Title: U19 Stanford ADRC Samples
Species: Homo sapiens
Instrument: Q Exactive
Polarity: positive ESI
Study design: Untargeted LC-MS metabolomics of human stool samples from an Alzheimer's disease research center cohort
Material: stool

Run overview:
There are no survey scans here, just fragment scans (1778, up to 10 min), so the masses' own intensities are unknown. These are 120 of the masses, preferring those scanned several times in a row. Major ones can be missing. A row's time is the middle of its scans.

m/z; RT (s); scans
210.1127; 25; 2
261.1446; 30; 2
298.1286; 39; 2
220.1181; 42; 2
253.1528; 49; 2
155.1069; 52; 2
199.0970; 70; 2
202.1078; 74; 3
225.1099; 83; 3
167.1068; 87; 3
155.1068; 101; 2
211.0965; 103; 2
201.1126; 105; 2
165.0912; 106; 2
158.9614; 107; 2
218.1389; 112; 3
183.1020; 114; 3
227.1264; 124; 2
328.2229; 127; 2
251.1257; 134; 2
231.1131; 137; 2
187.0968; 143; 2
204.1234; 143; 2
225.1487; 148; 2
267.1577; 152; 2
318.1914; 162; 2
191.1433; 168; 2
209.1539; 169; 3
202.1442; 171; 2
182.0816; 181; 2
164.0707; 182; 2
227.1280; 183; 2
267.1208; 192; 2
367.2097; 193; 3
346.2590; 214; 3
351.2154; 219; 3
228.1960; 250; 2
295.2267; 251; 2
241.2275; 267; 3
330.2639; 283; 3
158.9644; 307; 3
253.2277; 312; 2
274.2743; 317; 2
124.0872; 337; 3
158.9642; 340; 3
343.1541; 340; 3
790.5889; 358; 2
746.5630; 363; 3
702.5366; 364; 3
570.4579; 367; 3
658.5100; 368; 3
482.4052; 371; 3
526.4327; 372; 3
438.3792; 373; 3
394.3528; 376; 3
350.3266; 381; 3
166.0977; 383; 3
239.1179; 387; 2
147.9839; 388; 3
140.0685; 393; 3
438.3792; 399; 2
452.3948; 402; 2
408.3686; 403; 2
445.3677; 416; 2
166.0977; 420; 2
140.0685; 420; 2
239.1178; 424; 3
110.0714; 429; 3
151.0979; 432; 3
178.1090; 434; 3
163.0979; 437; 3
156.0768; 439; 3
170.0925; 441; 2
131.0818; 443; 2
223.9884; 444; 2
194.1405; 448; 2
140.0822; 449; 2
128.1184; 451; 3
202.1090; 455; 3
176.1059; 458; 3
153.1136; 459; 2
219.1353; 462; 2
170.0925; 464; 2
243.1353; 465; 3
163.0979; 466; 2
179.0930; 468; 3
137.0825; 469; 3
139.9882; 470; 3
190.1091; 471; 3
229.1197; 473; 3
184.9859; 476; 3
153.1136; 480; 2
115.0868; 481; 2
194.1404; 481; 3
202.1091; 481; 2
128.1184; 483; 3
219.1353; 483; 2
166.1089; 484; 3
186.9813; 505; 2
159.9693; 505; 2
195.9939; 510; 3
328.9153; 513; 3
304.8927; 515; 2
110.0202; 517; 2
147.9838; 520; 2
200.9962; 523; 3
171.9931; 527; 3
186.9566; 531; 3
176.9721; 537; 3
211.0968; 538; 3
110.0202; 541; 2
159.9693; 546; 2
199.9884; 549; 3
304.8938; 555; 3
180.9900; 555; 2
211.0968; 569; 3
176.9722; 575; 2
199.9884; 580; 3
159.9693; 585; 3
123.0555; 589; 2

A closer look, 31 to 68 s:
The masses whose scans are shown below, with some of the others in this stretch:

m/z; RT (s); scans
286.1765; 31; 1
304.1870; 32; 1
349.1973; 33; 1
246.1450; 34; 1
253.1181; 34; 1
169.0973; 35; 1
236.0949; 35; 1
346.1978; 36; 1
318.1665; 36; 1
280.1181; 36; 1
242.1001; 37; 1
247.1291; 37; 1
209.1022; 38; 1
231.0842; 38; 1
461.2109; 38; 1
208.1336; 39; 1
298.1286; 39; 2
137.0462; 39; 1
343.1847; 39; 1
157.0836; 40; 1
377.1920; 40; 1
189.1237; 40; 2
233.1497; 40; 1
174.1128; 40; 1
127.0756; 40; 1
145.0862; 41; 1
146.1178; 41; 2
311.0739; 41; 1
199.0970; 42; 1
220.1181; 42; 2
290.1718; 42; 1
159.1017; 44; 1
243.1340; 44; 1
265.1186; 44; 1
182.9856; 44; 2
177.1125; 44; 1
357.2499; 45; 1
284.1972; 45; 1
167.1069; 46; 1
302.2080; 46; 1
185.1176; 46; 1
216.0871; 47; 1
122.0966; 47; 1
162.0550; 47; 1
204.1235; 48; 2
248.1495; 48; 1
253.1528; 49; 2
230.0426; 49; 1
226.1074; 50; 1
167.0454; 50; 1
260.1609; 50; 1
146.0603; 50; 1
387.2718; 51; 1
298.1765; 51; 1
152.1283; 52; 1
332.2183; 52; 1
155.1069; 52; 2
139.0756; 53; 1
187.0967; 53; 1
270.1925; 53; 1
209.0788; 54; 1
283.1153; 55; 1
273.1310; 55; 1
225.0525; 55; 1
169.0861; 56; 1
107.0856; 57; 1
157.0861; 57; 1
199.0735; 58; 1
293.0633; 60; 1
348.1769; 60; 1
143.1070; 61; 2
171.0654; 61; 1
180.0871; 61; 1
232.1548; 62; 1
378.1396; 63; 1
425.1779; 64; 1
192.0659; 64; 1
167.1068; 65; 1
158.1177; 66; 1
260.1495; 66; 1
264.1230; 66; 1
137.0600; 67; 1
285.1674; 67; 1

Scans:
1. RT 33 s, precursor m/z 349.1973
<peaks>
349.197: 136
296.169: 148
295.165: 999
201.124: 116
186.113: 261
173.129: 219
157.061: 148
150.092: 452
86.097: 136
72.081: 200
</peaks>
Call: C15H29N2O7+; most likely C15H28N2O7 as [M+H]+. No structure assigned.
Assigned peaks: 72.081 C4H10N+ | 86.097 C5H12N+ | 150.092 C9H12NO+ | 157.061 C6H9N2O3+ | 173.129 C8H17N2O2+ | 186.113 C9H16NO3+ | 201.124 C9H17N2O3+ | 295.165 C15H23N2O4+ (3 H2O lost) | 349.197 C15H29N2O7+ precursor

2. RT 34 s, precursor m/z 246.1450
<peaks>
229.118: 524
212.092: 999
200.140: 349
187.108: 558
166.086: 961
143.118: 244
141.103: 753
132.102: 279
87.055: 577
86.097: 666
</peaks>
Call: C10H20N3O4+; most likely C10H19N3O4 as [M+H]+. No structure assigned.
Assigned peaks: 86.097 C5H12N+ | 87.055 C3H7N2O+ | 132.102 C6H14NO2+ | 141.103 C7H13N2O+ | 143.118 C7H15N2O+ | 166.086 C9H12NO2+ | 187.108 C8H15N2O3+ (C2H5NO lost) | 200.140 C9H18N3O2+ (CH2O2 lost) | 229.118 C10H17N2O4+ (NH3 lost)
Possible structures for C10H19N3O4 [M+H]+ (probability): Asparaginyl-Isoleucine, CCC(C)C(NC(=O)C(N)CC(N)=O)C(=O)O, p=0.18 | Asn-Leu, CC(C)CC(NC(=O)C(N)CC(N)=O)C(=O)O, p=0.04 | none of these, p=0.78

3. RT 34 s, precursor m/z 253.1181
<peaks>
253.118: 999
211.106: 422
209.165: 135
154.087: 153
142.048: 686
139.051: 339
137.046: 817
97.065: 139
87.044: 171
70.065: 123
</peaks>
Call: The ion is C12H17N2O4+. This scan alone may not settle the call.

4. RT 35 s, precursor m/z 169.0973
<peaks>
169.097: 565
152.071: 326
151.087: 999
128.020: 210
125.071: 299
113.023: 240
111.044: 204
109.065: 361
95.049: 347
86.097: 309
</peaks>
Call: C8H13N2O2+; most likely C8H12N2O2 as [M+H]+. No structure assigned.
Assigned peaks: 86.097 C5H12N+ (C3HNO2 lost) | 95.049 C6H7O+ (C2H6N2O lost) | 109.065 C7H9O+ (CH4N2O lost) | 111.044 C6H7O2+ (C2H6N2 lost) | 125.071 C6H9N2O+ (C2H4O lost) | 151.087 C8H11N2O+ (H2O lost) | 152.071 C8H10NO2+ (NH3 lost) | 169.097 C8H13N2O2+ precursor

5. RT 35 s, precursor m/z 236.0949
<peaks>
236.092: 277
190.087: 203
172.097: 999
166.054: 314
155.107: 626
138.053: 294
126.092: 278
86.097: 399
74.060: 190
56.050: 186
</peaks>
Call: Candidate ion formulas, none certain: C9H18NO4S+, score 0.87. The first would be C9H17NO4S as [M+H]+. Assuming C9H18NO4S+: fragments: 172.097 C8H14NO3+, 166.054 C5H12NO3S+, 155.107 C9H15O2+, 126.092 C7H12NO+, 86.097 C5H12N+, 74.060 C3H8NO+, 56.050 C3H6N+.

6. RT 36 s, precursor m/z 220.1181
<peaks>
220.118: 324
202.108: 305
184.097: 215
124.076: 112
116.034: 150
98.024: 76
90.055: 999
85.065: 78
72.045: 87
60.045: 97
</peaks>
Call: [M+H]+, C9H17NO5, CC(C)(CO)C(O)C(=O)NCCC(=O)O, pantothenic acid [level 2].
Assigned peaks: 72.045 C3H6NO+ | 85.065 C5H9O+ | 90.055 C3H8NO2+ | 98.024 C4H4NO2+ | 116.034 C4H6NO3+ | 124.076 C7H10NO+ | 184.097 C9H14NO3+ (2 H2O lost) | 202.108 C9H16NO4+ (H2O lost) | 220.118 C9H18NO5+ precursor

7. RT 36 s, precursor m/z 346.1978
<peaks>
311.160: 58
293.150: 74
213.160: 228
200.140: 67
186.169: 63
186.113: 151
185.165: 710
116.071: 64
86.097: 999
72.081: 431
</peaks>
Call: Tentatively Leu-Asp-Val, CC(C)CC(N)C(=O)NC(CC(=O)O)C(=O)NC(C(=O)O)C(C)C or a related isomer (C15H27N3O6, [M+H]+).
Assigned peaks: 72.081 C4H10N+ | 86.097 C5H12N+ | 116.071 C5H10NO2+ | 185.165 C10H21N2O+ | 186.113 C9H16NO3+ | 200.140 C9H18N3O2+ | 213.160 C11H21N2O2+ | 293.150 C15H21N2O4+ (2 H2O + NH3 lost) | 311.160 C15H23N2O5+ (H2O + NH3 lost)

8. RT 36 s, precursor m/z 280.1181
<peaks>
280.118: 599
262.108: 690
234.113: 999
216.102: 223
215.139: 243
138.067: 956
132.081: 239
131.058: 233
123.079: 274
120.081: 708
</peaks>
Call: Ion formula probably C14H18NO5+.
Assigned peaks: 120.081 C8H10N+ | 132.081 C9H10N+ | 216.102 C13H14NO2+ (CH2O2 + H2O lost) | 234.113 C13H16NO3+ (CH2O2 lost) | 262.108 C14H16NO4+ (H2O lost) | 280.118 C14H18NO5+ precursor

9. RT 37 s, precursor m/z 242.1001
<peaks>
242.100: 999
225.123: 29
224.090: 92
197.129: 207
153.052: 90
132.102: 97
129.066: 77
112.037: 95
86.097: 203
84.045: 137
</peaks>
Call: The ion is C9H17NNaO5+.
Assigned peaks: 84.045 C4H6NO+ | 86.097 C5H12N+ | 112.037 C3H7NNaO2+ | 132.102 C6H14NO2+ | 153.052 C6H10NaO3+ (C3H7NO2 lost) | 224.090 C9H15NNaO4+ (H2O lost) | 242.100 C9H17NNaO5+ precursor

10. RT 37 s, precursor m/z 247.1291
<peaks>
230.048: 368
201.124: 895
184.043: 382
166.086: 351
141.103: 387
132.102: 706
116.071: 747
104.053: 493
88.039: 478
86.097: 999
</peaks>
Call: Tentatively Asp-Ile, CCC(C)C(NC(=O)C(N)CC(=O)O)C(=O)O or a related isomer (C10H18N2O5, [M+H]+).
Assigned peaks: 86.097 C5H12N+ | 88.039 C3H6NO2+ | 116.071 C5H10NO2+ | 132.102 C6H14NO2+ | 141.103 C7H13N2O+ | 166.086 C9H12NO2+ | 201.124 C9H17N2O3+ (CH2O2 lost)

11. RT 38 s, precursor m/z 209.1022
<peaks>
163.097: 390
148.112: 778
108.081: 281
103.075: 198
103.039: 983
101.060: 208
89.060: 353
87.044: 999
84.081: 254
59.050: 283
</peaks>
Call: Mass differences fit CH2O2 to 163.097. Fragments with one fitting formula: 163.097 C7H15O4+, 108.081 C7H10N+, 103.075 C5H11O2+, 103.039 C4H7O3+, 101.060 C5H9O2+, 89.060 C4H9O2+, 87.044 C4H7O2+, 84.081 C5H10N+, 59.050 C3H7O+. Often a marker: 89.060 (polyethylene glycol unit), 84.081 (lysine or pipecolate immonium); isomers are possible.

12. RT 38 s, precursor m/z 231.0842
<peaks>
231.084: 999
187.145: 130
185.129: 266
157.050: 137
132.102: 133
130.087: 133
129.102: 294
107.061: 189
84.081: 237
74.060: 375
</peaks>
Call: Fragments with one fitting formula: 157.050 C7H9O4+, 107.061 C6H7N2+, 84.081 C5H10N+, 74.060 C3H8NO+. Often a marker: 84.081 (lysine or pipecolate immonium); isomers are possible.

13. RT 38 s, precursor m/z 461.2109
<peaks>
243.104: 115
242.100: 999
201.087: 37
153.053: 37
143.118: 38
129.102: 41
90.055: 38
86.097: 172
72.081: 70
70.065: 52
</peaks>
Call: Appears at about the same time as scan 6, and the two masses fit one molecule, C9H17NO5, as [M+H]+ there and [2M+Na]+ here. That would make the ion C18H34N2NaO10+.
Assigned peaks: 70.065 C4H8N+ | 72.081 C4H10N+ | 86.097 C5H12N+ | 129.102 C6H13N2O+ | 242.100 C9H17NNaO5+

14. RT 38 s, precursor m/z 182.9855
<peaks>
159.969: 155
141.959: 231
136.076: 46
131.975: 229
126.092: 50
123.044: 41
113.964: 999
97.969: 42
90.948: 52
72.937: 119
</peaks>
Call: Reads as inorganic or metal-containing ion.

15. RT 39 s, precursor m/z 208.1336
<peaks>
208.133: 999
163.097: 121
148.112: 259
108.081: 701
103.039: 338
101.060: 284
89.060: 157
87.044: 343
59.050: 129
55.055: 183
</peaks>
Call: The ion is C12H18NO2+.
Assigned peaks: 55.055 C4H7+ | 59.050 C3H7O+ | 87.044 C4H7O2+ | 101.060 C5H9O2+ | 108.081 C7H10N+ | 148.112 C10H14N+ (C2H4O2 lost) | 208.133 C12H18NO2+ precursor

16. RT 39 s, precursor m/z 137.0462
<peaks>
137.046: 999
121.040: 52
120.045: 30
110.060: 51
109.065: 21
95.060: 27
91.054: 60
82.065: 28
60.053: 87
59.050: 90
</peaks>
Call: Ion formula probably C5H5N4O+. This scan alone may not settle the call.

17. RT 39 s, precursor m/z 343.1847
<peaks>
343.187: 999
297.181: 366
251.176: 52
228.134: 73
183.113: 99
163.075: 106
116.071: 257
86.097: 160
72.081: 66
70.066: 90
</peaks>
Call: Ion formula probably C16H27N2O6+.
Assigned peaks: 70.066 C4H8N+ | 72.081 C4H10N+ | 86.097 C5H12N+ | 116.071 C5H10NO2+ | 163.075 C10H11O2+ | 183.113 C9H15N2O2+ | 251.176 C14H23N2O2+ (C2H4O4 lost) | 297.181 C15H25N2O4+ (CH2O2 lost) | 343.187 C16H27N2O6+ precursor

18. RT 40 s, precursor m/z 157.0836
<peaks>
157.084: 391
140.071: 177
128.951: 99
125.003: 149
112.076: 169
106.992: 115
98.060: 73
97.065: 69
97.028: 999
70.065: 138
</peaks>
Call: Fragments with one fitting formula: 112.076 C6H10NO+, 98.060 C5H8NO+, 97.028 C5H5O2+.

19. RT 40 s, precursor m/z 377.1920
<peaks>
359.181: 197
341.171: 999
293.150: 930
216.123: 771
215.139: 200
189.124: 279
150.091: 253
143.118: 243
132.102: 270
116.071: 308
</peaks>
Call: C16H29N2O8+; most likely C16H28N2O8 as [M+H]+. No structure assigned. Likely class: Carboxylic acids and derivatives.
Assigned peaks: 116.071 C5H10NO2+ | 132.102 C6H14NO2+ | 143.118 C7H15N2O+ | 150.091 C9H12NO+ | 189.124 C8H17N2O3+ | 215.139 C10H19N2O3+ | 216.123 C10H18NO4+ | 293.150 C15H21N2O4+ | 341.171 C16H25N2O6+ (2 H2O lost) | 359.181 C16H27N2O7+ (H2O lost)

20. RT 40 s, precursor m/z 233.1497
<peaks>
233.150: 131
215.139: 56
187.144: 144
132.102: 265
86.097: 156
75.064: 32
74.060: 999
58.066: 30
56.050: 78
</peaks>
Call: C10H21N2O4+; most likely C10H20N2O4 as [M+H]+. No structure assigned.
Assigned peaks: 56.050 C3H6N+ | 74.060 C3H8NO+ | 86.097 C5H12N+ | 132.102 C6H14NO2+ | 187.144 C9H19N2O2+ (CH2O2 lost) | 215.139 C10H19N2O3+ (H2O lost) | 233.150 C10H21N2O4+ precursor

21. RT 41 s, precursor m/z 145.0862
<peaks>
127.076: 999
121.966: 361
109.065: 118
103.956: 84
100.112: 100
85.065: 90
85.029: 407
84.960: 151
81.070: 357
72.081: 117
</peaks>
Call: C7H13O3+; most likely C7H12O3 as [M+H]+. No structure assigned.
Assigned peaks: 81.070 C6H9+ (CH2O2 + H2O lost) | 85.029 C4H5O2+ (C3H8O lost) | 85.065 C5H9O+ (C2H4O2 lost) | 109.065 C7H9O+ (2 H2O lost) | 127.076 C7H11O2+ (H2O lost)

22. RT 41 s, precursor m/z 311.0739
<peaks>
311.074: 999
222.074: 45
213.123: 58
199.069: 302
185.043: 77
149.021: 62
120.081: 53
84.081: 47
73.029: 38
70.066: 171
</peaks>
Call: Mass differences fit C6H10O5 to 149.021. Fragments with one fitting formula: 120.081 C8H10N+, 84.081 C5H10N+, 73.029 C3H5O2+, 70.066 C4H8N+. Often a marker: 120.081 (phenylalanine immonium), 84.081 (lysine or pipecolate immonium), 70.066 (proline immonium); isomers are possible.

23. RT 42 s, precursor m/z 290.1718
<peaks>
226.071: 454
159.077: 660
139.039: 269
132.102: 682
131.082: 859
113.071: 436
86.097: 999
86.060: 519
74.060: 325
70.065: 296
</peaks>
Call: C12H24N3O5+; most likely C12H23N3O5 as [M+H]+. No structure assigned.
Assigned peaks: 70.065 C4H8N+ | 74.060 C3H8NO+ | 86.060 C4H8NO+ | 86.097 C5H12N+ | 113.071 C5H9N2O+ | 131.082 C5H11N2O2+ | 132.102 C6H14NO2+ | 139.039 C7H7O3+ | 159.077 C6H11N2O3+
Possible structures for C12H23N3O5 [M+H]+ (probability): Gly-Thr-Leu, CC(C)CC(NC(=O)C(NC(=O)CN)C(C)O)C(=O)O, p=0.14 | Gly-Thr-Ile, CCC(C)C(NC(=O)C(NC(=O)CN)C(C)O)C(=O)O, p=0.03 | none of these, p=0.83

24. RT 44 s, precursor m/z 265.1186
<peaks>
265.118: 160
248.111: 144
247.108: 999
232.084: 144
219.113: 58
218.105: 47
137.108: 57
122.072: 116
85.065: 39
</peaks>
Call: C13H17N2O4+; most likely C13H16N2O4 as [M+H]+. No structure assigned.
Assigned peaks: 137.108 C8H13N2+ | 219.113 C12H15N2O2+ (CH2O2 lost) | 232.084 C12H12N2O3+• | 247.108 C13H15N2O3+ (H2O lost) | 265.118 C13H17N2O4+ precursor
Possible structures for C13H16N2O4 [M+H]+ (probability): COc1cc2c(cc1O)NC(O)C1CCCN1C2=O, p=0.19 | Cc1c(CO)c2c(n1C)C(=O)C=C(NCCO)C2=O, p=0.05 | none of these, p=0.76

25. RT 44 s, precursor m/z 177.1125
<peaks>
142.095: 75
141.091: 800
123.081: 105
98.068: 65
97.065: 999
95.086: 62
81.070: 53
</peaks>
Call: C8H17O4+; most likely C8H16O4 as [M+H]+. No structure assigned.
Assigned peaks: 81.070 C6H9+ | 95.086 C7H11+ | 97.065 C6H9O+ | 123.081 C8H11O+ (3 H2O lost) | 141.091 C8H13O2+ (2 H2O lost)
Possible structures for C8H16O4 [M+H]+ (probability): CC(O)C1(O)CCC(O)OC1C (in silico), p=0.18 | 2,3-Dihydropyrenophorolic acid, CC(O)CCC(O)CCC(=O)O, p=0.04 | none of these, p=0.78

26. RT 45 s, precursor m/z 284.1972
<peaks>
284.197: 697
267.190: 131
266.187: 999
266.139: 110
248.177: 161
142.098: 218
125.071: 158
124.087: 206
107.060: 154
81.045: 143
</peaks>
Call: C14H26N3O3+; most likely C14H25N3O3 as [M+H]+. No structure assigned.
Assigned peaks: 81.045 C4H5N2+ | 107.060 C6H7N2+ | 124.087 C6H10N3+ | 125.071 C6H9N2O+ | 142.098 C6H12N3O+ | 248.177 C14H22N3O+ (2 H2O lost) | 266.187 C14H24N3O2+ (H2O lost) | 284.197 C14H26N3O3+ precursor
Possible structures for C14H25N3O3 [M+H]+ (probability): CCCCCC(O)CC(=O)NC(CO)Cc1cnc[nH]1 (in silico), p=0.06 | O=C(CCCCCCCO)NC(CO)Cc1cnc[nH]1 (in silico), p=0.03 | CCC(O)CCCCC(=O)NC(CO)Cc1cnc[nH]1 (in silico), p=0.03 | none of these, p=0.88

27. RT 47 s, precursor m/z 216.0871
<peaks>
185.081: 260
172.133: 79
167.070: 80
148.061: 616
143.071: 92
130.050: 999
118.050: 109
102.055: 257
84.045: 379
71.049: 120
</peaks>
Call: The ion is C9H14NO5+.
Assigned peaks: 71.049 C4H7O+ | 84.045 C4H6NO+ | 102.055 C4H8NO2+ | 118.050 C4H8NO3+ (C5H6O2 lost) | 130.050 C5H8NO3+ (C4H6O2 lost) | 143.071 C7H11O3+ (C2H3NO2 lost) | 148.061 C5H10NO4+ (C4H4O lost)
Possible structures for C9H13NO5 [M+H]+ (probability): 2-(but-2-enoylamino)pentanedioic acid, CC=CC(=O)NC(CCC(=O)O)C(=O)O (in silico), p=0.09 | 2-(cyclopropanecarbonylamino)pentanedioic acid, O=C(O)CCC(NC(=O)C1CC1)C(=O)O, p=0.06 | none of these, p=0.85

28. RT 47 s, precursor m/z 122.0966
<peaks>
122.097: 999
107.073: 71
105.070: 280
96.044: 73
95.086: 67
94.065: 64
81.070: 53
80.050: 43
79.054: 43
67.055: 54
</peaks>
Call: C8H12N+; most likely C8H11N as [M+H]+. No structure assigned.
Assigned peaks: 67.055 C5H7+ (C3H5N lost) | 79.054 C6H7+ (C2H5N lost) | 80.050 C5H6N+ (C3H6 lost) | 81.070 C6H9+ (C2H3N lost) | 94.065 C6H8N+ (C2H4 lost) | 95.086 C7H11+ (HCN lost) | 105.070 C8H9+ (NH3 lost) | 122.097 C8H12N+ precursor
Possible structures for C8H11N [M+H]+ (probability): Phenethylamine, NCCc1ccccc1, p=0.16 | 2,5-Xylidine, Cc1ccc(C)c(N)c1, p=0.04 | none of these, p=0.80

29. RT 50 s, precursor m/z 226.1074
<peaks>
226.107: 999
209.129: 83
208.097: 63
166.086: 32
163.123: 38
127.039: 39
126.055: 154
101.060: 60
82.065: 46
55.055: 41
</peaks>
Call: C11H16NO4+; most likely C11H15NO4 as [M+H]+. No structure assigned.
Assigned peaks: 55.055 C4H7+ | 82.065 C5H8N+ | 101.060 C5H9O2+ | 126.055 C6H8NO2+ | 127.039 C6H7O3+ (C5H9NO lost) | 166.086 C9H12NO2+ (C2H4O2 lost) | 208.097 C11H14NO3+ (H2O lost) | 226.107 C11H16NO4+ precursor

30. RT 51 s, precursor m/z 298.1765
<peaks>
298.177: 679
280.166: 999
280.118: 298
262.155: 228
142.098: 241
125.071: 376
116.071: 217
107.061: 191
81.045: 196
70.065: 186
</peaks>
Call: C14H24N3O4+; most likely C14H23N3O4 as [M+H]+. No structure assigned.
Assigned peaks: 70.065 C4H8N+ | 81.045 C4H5N2+ | 107.061 C6H7N2+ | 116.071 C5H10NO2+ | 125.071 C6H9N2O+ | 142.098 C6H12N3O+ | 262.155 C14H20N3O2+ (2 H2O lost) | 280.166 C14H22N3O3+ (H2O lost) | 298.177 C14H24N3O4+ precursor
Possible structures for C14H23N3O4 [M+H]+ (probability): O=C(O)CCCCCCC(=O)NC(CO)Cc1cnc[nH]1 (in silico), p=0.21 | none of these, p=0.79

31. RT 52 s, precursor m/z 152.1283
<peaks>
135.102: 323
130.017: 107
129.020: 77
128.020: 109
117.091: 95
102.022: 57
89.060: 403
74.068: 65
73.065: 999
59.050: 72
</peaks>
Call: [M+NH4]+ of C6H14O3; best candidate, uncertain: 2-(2-Ethoxyethoxy)ethanol, CCOCCOCCO. Likely class: Organooxygen compounds.
Assigned peaks: 59.050 C3H7O+ | 73.065 C4H9O+ | 89.060 C4H9O2+ | 117.091 C6H13O2+ (H2O + NH3 lost) | 135.102 C6H15O3+ (NH3 lost)
Possible structures for C6H14O3 [M+NH4]+ (probability): 2-(2-Ethoxyethoxy)ethanol, CCOCCOCCO, p=0.70 | none of these, p=0.30

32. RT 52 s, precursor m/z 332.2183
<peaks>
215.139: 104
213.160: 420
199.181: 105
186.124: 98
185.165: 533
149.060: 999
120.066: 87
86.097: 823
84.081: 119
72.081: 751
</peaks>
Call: C15H30N3O5+; most likely C15H29N3O5 as [M+H]+. No structure assigned.
Assigned peaks: 72.081 C4H10N+ | 84.081 C5H10N+ | 86.097 C5H12N+ | 120.066 C4H10NO3+ | 149.060 C9H9O2+ | 185.165 C10H21N2O+ | 186.124 C8H16N3O2+ | 199.181 C11H23N2O+ | 213.160 C11H21N2O2+ | 215.139 C10H19N2O3+

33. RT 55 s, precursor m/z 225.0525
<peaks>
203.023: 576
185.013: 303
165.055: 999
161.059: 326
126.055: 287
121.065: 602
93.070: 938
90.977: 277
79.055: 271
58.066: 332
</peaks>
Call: The ion is C9H14KO4+. This ion alone may not settle the call.

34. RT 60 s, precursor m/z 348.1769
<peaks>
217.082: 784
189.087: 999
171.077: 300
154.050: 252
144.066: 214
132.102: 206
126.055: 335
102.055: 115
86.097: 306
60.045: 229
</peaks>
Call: C14H26N3O7+; most likely C14H25N3O7 as [M+H]+. No structure assigned. Likely class: Carboxylic acids and derivatives.
Assigned peaks: 60.045 C2H6NO+ | 86.097 C5H12N+ | 102.055 C4H8NO2+ | 126.055 C6H8NO2+ | 132.102 C6H14NO2+ | 144.066 C6H10NO3+ | 154.050 C7H8NO3+ | 171.077 C7H11N2O3+ | 189.087 C7H13N2O4+ | 217.082 C8H13N2O5+
Possible structures for C14H25N3O7 [M+H]+ (probability): Ser-Glu-Leu, CC(C)CC(NC(=O)C(CCC(=O)O)NC(=O)C(N)CO)C(=O)O, p=0.24 | Ser-Glu-Ile, CCC(C)C(NC(=O)C(CCC(=O)O)NC(=O)C(N)CO)C(=O)O, p=0.07 | none of these, p=0.69

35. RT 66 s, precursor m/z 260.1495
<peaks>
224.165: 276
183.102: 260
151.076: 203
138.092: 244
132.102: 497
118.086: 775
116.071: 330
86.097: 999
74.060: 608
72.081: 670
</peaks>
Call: C12H22NO5+; most likely C12H21NO5 as [M+H]+. No structure assigned. Likely class: Carboxylic acids and derivatives.
Assigned peaks: 72.081 C4H10N+ | 74.060 C3H8NO+ | 86.097 C5H12N+ | 116.071 C5H10NO2+ | 118.086 C5H12NO2+ | 132.102 C6H14NO2+ | 138.092 C8H12NO+ | 151.076 C9H11O2+ | 183.102 C10H15O3+ (C2H7NO2 lost)

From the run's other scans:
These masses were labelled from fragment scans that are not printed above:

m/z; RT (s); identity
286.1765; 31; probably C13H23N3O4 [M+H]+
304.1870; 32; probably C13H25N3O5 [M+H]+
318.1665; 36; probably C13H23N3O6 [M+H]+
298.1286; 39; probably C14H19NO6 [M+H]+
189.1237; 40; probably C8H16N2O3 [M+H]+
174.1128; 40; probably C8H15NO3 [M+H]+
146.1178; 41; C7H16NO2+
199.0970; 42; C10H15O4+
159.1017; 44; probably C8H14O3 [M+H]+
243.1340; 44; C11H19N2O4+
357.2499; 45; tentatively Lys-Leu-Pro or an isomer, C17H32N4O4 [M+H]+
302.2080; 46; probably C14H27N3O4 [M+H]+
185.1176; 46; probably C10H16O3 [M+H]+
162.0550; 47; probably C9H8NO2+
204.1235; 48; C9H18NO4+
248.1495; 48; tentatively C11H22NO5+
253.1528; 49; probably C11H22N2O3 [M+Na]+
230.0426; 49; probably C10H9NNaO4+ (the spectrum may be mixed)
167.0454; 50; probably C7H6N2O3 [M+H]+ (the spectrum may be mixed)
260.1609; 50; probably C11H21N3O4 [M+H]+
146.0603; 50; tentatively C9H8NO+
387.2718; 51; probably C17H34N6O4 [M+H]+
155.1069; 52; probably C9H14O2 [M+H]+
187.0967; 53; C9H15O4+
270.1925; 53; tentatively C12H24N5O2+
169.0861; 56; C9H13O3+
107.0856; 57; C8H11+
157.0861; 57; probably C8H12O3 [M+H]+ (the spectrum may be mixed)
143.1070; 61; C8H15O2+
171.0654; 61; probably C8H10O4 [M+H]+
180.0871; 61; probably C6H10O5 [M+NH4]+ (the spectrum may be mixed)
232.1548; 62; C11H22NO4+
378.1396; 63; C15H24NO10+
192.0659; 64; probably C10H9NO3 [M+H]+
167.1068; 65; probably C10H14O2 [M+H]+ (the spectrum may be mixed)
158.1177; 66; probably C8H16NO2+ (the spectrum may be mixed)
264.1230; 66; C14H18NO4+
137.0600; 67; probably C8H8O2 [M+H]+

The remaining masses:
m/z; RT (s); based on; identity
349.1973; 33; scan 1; probably C15H28N2O7 [M+H]+
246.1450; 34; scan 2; probably C10H19N3O4 [M+H]+
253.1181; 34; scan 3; probably C12H17N2O4+
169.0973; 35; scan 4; probably C8H12N2O2 [M+H]+
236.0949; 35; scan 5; no label
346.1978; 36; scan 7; tentatively Leu-Asp-Val or an isomer, C15H27N3O6 [M+H]+
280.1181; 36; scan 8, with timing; probably [M+H-H2O]+ of the molecule that gives 298.1286 (C14H19NO6)
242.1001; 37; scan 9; C9H17NNaO5+
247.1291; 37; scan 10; tentatively Asp-Ile or an isomer, C10H18N2O5 [M+H]+
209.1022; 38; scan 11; no label
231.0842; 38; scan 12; no label
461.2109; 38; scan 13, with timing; probably [2M+Na]+ of the molecule that gives 220.1181 (putatively pantothenic acid)
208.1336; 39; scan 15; C12H18NO2+
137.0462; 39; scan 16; tentatively C5H5N4O+
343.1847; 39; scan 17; tentatively C16H27N2O6+
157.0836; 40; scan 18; no label
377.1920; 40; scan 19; probably C16H28N2O8 [M+H]+
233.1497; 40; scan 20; probably C10H20N2O4 [M+H]+
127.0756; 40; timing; probably [M+H-H2O]+ of the molecule that gives 145.0862 (C7H12O3)
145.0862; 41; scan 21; probably C7H12O3 [M+H]+
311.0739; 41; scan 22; no label
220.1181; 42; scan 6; putatively pantothenic acid, C9H17NO5 [M+H]+
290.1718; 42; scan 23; probably C12H23N3O5 [M+H]+
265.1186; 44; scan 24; probably C13H16N2O4 [M+H]+
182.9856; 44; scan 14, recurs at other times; probably an inorganic or metal-containing ion (perhaps background, or a peak's tail)
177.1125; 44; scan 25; probably C8H16O4 [M+H]+
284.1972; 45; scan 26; probably C14H25N3O3 [M+H]+
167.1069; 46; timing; probably [M+H-H2O]+ of the molecule that gives 185.1176 (C10H16O3)
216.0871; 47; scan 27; C9H14NO5+
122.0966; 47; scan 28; probably C8H11N [M+H]+
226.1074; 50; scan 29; probably C11H15NO4 [M+H]+
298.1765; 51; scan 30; probably C14H23N3O4 [M+H]+
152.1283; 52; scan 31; tentatively 2-(2-Ethoxyethoxy)ethanol, C6H14O3 [M+NH4]+, usually a lab contaminant
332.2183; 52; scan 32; probably C15H29N3O5 [M+H]+
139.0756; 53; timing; probably [M+H-H2O]+ of the molecule that gives 157.0861 (C8H12O3)
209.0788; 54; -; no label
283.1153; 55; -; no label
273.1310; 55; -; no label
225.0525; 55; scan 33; probably C9H14KO4+
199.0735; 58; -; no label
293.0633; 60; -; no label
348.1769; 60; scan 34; probably C14H25N3O7 [M+H]+
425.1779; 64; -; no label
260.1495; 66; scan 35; probably C12H21NO5 [M+H]+
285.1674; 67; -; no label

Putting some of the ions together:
- At 39 s, 2 masses probably come from one molecule, C14H19NO6: 298.1286 [M+H]+ and 280.1181 [M+H-H2O]+.
- At 41 s, 2 masses probably come from one molecule, C7H12O3: 145.0862 [M+H]+ and 127.0756 [M+H-H2O]+.
- At 42 s, 2 masses probably come from one molecule, putatively pantothenic acid (C9H17NO5): 220.1181 [M+H]+ and 461.2109 [2M+Na]+.
- At 46 s, 2 masses probably come from one molecule, C10H16O3: 185.1176 [M+H]+ and 167.1069 [M+H-H2O]+.
- At 57 s, 2 masses probably come from one molecule, C8H12O3: 157.0861 [M+H]+ and 139.0756 [M+H-H2O]+.